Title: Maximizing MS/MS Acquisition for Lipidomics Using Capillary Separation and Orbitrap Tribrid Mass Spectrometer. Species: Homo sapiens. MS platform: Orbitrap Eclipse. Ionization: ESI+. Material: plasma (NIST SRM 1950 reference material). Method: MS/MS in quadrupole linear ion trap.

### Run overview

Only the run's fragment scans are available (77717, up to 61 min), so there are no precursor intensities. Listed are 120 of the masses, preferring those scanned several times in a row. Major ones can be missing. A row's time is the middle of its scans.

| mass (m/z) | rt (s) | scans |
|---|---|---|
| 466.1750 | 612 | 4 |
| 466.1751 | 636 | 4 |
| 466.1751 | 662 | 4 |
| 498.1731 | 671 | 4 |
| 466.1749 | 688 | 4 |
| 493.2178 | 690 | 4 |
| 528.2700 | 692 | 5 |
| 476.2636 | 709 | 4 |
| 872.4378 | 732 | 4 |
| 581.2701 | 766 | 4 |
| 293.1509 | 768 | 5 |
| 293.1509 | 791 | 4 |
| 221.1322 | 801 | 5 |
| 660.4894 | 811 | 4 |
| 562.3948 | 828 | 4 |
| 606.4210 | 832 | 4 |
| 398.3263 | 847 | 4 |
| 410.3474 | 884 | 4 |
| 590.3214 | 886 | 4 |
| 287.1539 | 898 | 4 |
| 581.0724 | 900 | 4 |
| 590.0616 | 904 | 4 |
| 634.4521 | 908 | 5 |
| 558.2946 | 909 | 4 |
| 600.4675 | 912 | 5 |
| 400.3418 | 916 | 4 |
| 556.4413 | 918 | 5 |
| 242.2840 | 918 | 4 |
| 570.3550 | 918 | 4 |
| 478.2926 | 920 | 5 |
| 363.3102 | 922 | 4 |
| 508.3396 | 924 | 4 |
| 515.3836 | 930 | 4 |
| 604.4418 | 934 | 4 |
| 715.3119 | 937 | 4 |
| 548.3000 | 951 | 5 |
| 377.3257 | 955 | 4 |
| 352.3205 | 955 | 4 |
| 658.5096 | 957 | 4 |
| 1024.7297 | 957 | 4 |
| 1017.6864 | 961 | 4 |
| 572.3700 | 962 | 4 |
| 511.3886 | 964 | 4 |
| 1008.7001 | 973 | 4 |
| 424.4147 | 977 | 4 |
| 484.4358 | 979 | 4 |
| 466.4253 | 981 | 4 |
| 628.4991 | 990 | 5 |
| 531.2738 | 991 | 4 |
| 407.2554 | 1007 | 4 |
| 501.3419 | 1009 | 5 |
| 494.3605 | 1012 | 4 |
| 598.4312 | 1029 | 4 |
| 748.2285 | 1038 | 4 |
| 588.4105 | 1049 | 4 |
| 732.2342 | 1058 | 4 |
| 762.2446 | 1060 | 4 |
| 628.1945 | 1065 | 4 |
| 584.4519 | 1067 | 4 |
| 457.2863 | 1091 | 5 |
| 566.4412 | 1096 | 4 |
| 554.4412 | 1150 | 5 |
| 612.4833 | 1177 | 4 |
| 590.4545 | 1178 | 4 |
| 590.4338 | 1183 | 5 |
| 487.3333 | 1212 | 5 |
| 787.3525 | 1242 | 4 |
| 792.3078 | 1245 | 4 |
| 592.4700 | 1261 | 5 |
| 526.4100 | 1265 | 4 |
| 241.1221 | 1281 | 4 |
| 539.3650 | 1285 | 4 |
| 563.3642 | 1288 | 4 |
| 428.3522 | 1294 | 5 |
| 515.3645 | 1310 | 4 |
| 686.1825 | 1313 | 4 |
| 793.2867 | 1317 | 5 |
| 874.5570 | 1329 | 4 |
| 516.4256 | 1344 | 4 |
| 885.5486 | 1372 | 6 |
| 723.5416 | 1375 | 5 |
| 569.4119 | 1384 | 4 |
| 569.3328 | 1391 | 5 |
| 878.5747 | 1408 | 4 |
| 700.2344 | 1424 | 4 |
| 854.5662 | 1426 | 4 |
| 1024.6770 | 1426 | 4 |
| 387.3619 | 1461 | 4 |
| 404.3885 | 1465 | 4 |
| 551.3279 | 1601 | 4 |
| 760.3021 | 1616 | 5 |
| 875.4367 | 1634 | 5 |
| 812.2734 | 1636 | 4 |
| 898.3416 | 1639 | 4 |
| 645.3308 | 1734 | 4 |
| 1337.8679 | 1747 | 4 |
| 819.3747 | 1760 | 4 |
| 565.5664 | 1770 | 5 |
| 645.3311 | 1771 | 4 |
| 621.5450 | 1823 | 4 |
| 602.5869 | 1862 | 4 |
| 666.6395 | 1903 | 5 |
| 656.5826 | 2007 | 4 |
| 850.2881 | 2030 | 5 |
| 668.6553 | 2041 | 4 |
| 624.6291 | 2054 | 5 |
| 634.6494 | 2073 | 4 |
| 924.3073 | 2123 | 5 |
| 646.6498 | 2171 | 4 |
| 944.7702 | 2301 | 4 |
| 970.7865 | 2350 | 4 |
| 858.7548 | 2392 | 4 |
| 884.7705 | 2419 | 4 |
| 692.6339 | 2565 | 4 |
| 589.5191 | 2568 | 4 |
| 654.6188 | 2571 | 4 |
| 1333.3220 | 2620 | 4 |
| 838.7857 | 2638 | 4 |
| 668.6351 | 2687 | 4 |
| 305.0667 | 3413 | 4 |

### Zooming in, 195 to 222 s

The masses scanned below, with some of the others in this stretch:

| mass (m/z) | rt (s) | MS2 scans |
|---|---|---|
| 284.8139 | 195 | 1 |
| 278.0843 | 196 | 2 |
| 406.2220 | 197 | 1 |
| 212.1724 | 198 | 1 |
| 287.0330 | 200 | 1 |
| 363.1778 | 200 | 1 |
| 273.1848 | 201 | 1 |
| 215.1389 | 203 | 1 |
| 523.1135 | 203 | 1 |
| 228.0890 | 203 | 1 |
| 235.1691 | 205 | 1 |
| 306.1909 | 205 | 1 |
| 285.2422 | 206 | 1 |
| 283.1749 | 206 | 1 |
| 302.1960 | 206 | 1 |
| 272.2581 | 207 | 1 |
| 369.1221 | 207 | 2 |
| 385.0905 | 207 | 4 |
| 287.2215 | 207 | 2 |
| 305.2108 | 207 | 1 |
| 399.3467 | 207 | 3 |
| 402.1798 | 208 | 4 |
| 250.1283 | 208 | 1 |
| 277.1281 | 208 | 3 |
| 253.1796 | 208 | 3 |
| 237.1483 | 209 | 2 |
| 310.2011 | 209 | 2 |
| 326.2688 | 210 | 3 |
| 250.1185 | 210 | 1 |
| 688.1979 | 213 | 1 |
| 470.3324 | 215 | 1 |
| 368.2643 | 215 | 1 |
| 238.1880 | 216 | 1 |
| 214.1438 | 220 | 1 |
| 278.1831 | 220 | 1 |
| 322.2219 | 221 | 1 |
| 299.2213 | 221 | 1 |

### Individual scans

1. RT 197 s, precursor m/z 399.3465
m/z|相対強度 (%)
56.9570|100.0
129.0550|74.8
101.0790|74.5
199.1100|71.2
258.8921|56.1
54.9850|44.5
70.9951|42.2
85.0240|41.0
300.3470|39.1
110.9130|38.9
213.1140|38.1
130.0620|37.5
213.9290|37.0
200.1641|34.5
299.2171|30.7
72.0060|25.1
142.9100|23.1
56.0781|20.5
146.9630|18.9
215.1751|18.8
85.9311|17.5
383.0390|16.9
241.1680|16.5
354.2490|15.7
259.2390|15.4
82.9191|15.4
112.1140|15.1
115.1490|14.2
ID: Tentative composition C24H47O4+. Much of the strong signal is not assigned to this ion.

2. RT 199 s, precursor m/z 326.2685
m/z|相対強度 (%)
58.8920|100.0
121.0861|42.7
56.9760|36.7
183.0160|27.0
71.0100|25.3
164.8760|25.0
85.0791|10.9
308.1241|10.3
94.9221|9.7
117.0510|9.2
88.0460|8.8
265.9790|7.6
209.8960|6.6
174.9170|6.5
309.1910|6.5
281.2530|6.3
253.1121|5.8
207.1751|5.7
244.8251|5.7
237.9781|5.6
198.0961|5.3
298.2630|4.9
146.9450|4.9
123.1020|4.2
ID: Tentative composition C19H36NO3+. A better scan would help confirm this. Much of the strong signal is not assigned to this ion.

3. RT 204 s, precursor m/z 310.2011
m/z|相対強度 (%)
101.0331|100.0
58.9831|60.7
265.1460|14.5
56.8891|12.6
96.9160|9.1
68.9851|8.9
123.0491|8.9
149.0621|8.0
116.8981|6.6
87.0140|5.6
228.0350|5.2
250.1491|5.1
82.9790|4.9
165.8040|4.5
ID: Tentative composition C17H28NO4+. Much of the strong signal is not assigned to this ion.

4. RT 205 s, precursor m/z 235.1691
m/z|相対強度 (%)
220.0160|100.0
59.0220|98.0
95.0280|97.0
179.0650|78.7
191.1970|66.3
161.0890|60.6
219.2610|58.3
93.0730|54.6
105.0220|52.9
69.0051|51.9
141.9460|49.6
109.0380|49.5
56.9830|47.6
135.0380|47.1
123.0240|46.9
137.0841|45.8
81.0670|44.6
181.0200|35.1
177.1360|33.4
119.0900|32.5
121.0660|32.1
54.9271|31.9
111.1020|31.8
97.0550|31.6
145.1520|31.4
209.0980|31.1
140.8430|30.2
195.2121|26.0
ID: Tentative composition C15H23O2+. Much of the strong signal is not assigned to this ion.

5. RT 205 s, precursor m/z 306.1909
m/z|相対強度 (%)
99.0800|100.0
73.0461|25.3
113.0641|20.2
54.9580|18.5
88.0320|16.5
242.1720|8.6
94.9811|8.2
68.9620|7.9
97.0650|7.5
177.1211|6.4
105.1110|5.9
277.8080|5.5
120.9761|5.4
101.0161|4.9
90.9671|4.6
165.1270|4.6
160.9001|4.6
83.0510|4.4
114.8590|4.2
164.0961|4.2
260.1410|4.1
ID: Tentative composition C14H28NO6+. (p = 0.81).
Annotated peaks: 165.1270: C11H17O+; 99.0800: C6H11O+; 97.0650: C6H9O+

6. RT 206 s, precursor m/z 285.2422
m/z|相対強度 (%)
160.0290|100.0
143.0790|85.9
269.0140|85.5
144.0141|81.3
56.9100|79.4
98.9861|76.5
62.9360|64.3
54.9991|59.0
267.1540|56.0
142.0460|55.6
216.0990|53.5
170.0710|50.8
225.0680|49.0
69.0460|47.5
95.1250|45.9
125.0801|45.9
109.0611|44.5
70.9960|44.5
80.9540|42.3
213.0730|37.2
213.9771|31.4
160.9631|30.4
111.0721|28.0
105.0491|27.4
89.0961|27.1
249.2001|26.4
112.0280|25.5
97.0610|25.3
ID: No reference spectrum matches. Formula: undetermined.

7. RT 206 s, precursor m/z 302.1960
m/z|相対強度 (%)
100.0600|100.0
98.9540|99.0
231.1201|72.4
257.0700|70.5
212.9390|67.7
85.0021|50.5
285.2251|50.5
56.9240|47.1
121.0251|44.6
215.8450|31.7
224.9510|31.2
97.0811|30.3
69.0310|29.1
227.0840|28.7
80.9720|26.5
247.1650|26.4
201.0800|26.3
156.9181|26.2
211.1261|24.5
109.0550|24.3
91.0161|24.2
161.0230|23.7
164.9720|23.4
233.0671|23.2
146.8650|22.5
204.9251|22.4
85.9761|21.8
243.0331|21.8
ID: Tentative composition C15H28NO5+. A better scan would help confirm this. Much of the strong signal is not assigned to this ion.

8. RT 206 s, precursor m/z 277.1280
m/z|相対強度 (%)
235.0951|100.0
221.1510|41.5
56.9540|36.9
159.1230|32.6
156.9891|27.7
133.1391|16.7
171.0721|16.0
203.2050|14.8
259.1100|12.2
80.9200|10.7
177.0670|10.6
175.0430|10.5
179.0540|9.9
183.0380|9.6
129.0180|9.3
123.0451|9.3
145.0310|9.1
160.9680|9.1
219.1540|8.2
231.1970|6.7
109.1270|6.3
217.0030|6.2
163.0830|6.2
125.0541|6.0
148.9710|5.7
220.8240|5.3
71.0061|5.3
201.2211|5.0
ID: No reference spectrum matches. Formula: undetermined.

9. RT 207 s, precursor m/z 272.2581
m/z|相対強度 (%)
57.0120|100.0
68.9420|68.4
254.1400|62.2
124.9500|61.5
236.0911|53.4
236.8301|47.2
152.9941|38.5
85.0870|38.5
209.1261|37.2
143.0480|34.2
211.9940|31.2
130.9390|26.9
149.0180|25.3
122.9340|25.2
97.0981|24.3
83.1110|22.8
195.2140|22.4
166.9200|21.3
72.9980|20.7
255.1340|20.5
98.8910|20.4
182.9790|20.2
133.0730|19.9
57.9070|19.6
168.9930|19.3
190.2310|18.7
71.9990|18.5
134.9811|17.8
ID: Tentative composition C16H34NO2+. Much of the strong signal is not assigned to this ion.

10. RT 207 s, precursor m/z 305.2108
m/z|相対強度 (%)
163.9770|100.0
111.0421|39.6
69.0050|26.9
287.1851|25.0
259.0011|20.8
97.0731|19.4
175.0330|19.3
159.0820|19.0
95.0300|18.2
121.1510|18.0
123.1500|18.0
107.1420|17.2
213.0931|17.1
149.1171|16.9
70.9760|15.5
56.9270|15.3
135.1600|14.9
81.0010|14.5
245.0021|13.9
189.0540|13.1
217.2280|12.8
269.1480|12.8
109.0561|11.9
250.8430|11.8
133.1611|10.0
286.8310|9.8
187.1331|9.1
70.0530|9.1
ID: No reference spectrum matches. Formula: undetermined.

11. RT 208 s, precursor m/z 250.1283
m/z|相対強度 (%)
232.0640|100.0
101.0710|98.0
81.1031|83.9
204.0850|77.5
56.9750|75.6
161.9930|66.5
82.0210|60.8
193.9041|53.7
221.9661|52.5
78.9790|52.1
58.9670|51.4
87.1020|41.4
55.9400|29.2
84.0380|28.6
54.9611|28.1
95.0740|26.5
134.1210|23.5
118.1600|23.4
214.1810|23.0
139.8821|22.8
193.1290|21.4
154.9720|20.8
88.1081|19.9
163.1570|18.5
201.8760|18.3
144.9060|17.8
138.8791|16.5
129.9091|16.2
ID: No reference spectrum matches. Formula: undetermined. Neutral losses: C2H6O to 204.0850.

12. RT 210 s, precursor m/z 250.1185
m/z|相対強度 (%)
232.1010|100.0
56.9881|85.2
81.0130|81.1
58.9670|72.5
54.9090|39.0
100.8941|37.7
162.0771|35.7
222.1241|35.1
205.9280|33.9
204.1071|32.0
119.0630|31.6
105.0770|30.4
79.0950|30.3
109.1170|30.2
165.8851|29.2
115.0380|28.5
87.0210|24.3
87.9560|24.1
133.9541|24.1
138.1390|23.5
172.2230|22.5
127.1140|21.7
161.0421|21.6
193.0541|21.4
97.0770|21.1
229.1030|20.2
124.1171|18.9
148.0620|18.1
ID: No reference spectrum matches. Formula: undetermined. Neutral losses: CO to 222.1241.

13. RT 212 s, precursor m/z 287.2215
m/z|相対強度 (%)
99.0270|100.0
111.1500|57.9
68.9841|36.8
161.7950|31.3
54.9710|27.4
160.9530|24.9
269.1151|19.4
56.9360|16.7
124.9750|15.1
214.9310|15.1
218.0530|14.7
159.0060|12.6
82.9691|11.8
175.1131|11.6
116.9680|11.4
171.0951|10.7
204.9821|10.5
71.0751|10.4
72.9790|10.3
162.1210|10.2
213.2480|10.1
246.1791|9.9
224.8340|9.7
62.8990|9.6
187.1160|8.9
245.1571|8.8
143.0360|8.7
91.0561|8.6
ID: Tentative composition C16H31O4+. Much of the strong signal is not assigned to this ion.

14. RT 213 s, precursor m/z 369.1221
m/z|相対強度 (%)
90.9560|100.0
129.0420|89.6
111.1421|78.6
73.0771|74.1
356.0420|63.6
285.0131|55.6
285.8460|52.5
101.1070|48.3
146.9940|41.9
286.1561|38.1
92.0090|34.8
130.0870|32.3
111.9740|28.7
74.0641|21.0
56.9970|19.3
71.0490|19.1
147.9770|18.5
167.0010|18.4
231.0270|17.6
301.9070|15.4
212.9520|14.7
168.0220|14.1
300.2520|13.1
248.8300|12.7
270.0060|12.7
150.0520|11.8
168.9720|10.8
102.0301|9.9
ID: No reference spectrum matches. Formula: undetermined.

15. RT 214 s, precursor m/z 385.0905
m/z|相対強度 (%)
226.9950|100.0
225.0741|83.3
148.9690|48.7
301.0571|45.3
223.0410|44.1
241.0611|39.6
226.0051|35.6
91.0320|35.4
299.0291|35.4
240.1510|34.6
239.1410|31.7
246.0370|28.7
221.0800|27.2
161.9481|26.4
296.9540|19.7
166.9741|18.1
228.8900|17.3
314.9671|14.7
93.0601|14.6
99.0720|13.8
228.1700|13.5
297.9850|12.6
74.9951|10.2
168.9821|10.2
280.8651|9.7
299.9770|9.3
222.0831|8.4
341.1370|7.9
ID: Likely siloxane background ion. A better scan would help confirm this. (p = 0.93)

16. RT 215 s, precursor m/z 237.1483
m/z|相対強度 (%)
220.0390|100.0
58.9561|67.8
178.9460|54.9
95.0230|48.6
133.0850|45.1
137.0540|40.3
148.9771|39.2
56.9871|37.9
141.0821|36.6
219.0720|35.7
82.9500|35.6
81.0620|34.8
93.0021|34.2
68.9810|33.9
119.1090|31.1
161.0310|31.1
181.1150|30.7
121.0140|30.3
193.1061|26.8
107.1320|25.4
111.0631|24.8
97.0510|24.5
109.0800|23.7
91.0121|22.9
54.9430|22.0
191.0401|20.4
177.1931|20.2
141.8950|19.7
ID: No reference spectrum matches. Formula: undetermined.

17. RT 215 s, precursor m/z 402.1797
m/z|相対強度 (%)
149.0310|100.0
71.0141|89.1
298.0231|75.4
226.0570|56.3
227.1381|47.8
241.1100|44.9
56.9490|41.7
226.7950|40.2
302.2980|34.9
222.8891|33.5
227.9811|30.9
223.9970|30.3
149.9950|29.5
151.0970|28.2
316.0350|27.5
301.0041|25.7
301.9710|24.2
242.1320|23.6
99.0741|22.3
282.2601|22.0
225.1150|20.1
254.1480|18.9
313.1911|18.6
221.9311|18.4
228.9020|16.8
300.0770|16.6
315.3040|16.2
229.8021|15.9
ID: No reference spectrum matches. Formula: undetermined.

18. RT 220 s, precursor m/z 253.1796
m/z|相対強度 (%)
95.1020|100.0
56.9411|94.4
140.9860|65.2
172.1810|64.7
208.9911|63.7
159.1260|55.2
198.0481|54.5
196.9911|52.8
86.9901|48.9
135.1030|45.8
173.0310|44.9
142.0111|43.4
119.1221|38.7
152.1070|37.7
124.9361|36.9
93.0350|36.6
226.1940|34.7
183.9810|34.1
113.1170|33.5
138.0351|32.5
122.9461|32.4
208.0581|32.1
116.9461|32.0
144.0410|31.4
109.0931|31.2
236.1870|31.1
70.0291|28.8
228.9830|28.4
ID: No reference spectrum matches. Formula: undetermined.

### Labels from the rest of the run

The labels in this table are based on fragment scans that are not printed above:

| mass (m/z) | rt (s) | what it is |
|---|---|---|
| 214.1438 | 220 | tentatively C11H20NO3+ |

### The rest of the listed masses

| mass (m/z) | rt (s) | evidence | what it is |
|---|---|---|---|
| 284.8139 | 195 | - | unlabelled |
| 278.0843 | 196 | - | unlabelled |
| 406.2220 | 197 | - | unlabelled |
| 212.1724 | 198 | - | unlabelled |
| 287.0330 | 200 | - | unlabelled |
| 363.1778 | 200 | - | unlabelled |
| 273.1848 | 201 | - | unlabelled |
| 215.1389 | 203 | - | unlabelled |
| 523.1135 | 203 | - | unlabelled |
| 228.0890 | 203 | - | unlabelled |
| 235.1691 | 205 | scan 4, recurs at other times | tentatively C15H23O2+ (the spectrum may be mixed) (perhaps background, or a peak's tail) |
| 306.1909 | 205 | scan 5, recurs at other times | tentatively C14H28NO6+ (perhaps background, or a peak's tail) |
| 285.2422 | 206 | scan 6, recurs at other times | unlabelled (perhaps background, or a peak's tail) |
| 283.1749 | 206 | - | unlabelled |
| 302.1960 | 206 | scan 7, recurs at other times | tentatively C15H28NO5+ (the spectrum may be mixed) (perhaps background, or a peak's tail) |
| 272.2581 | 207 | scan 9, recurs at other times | tentatively C16H34NO2+ (the spectrum may be mixed) (perhaps background, or a peak's tail) |
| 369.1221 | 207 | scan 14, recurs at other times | unlabelled (perhaps background, or a peak's tail) |
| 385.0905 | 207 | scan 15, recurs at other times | probably a siloxane background ion (perhaps background, or a peak's tail) |
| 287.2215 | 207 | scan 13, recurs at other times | tentatively C16H31O4+ (the spectrum may be mixed) (perhaps background, or a peak's tail) |
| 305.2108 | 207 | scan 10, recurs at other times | unlabelled (perhaps background, or a peak's tail) |
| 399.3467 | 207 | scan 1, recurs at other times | tentatively C24H47O4+ (the spectrum may be mixed) (perhaps background, or a peak's tail) |
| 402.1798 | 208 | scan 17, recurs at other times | unlabelled (perhaps background, or a peak's tail) |
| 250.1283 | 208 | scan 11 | unlabelled |
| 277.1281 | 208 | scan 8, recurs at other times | unlabelled (perhaps background, or a peak's tail) |
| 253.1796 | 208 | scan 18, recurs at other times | unlabelled (perhaps background, or a peak's tail) |
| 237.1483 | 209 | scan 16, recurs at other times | unlabelled (perhaps background, or a peak's tail) |
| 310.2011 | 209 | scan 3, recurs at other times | tentatively C17H28NO4+ (the spectrum may be mixed) (perhaps background, or a peak's tail) |
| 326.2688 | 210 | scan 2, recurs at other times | tentatively C19H36NO3+ (the spectrum may be mixed) (perhaps background, or a peak's tail) |
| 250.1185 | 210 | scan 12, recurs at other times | unlabelled (perhaps background, or a peak's tail) |
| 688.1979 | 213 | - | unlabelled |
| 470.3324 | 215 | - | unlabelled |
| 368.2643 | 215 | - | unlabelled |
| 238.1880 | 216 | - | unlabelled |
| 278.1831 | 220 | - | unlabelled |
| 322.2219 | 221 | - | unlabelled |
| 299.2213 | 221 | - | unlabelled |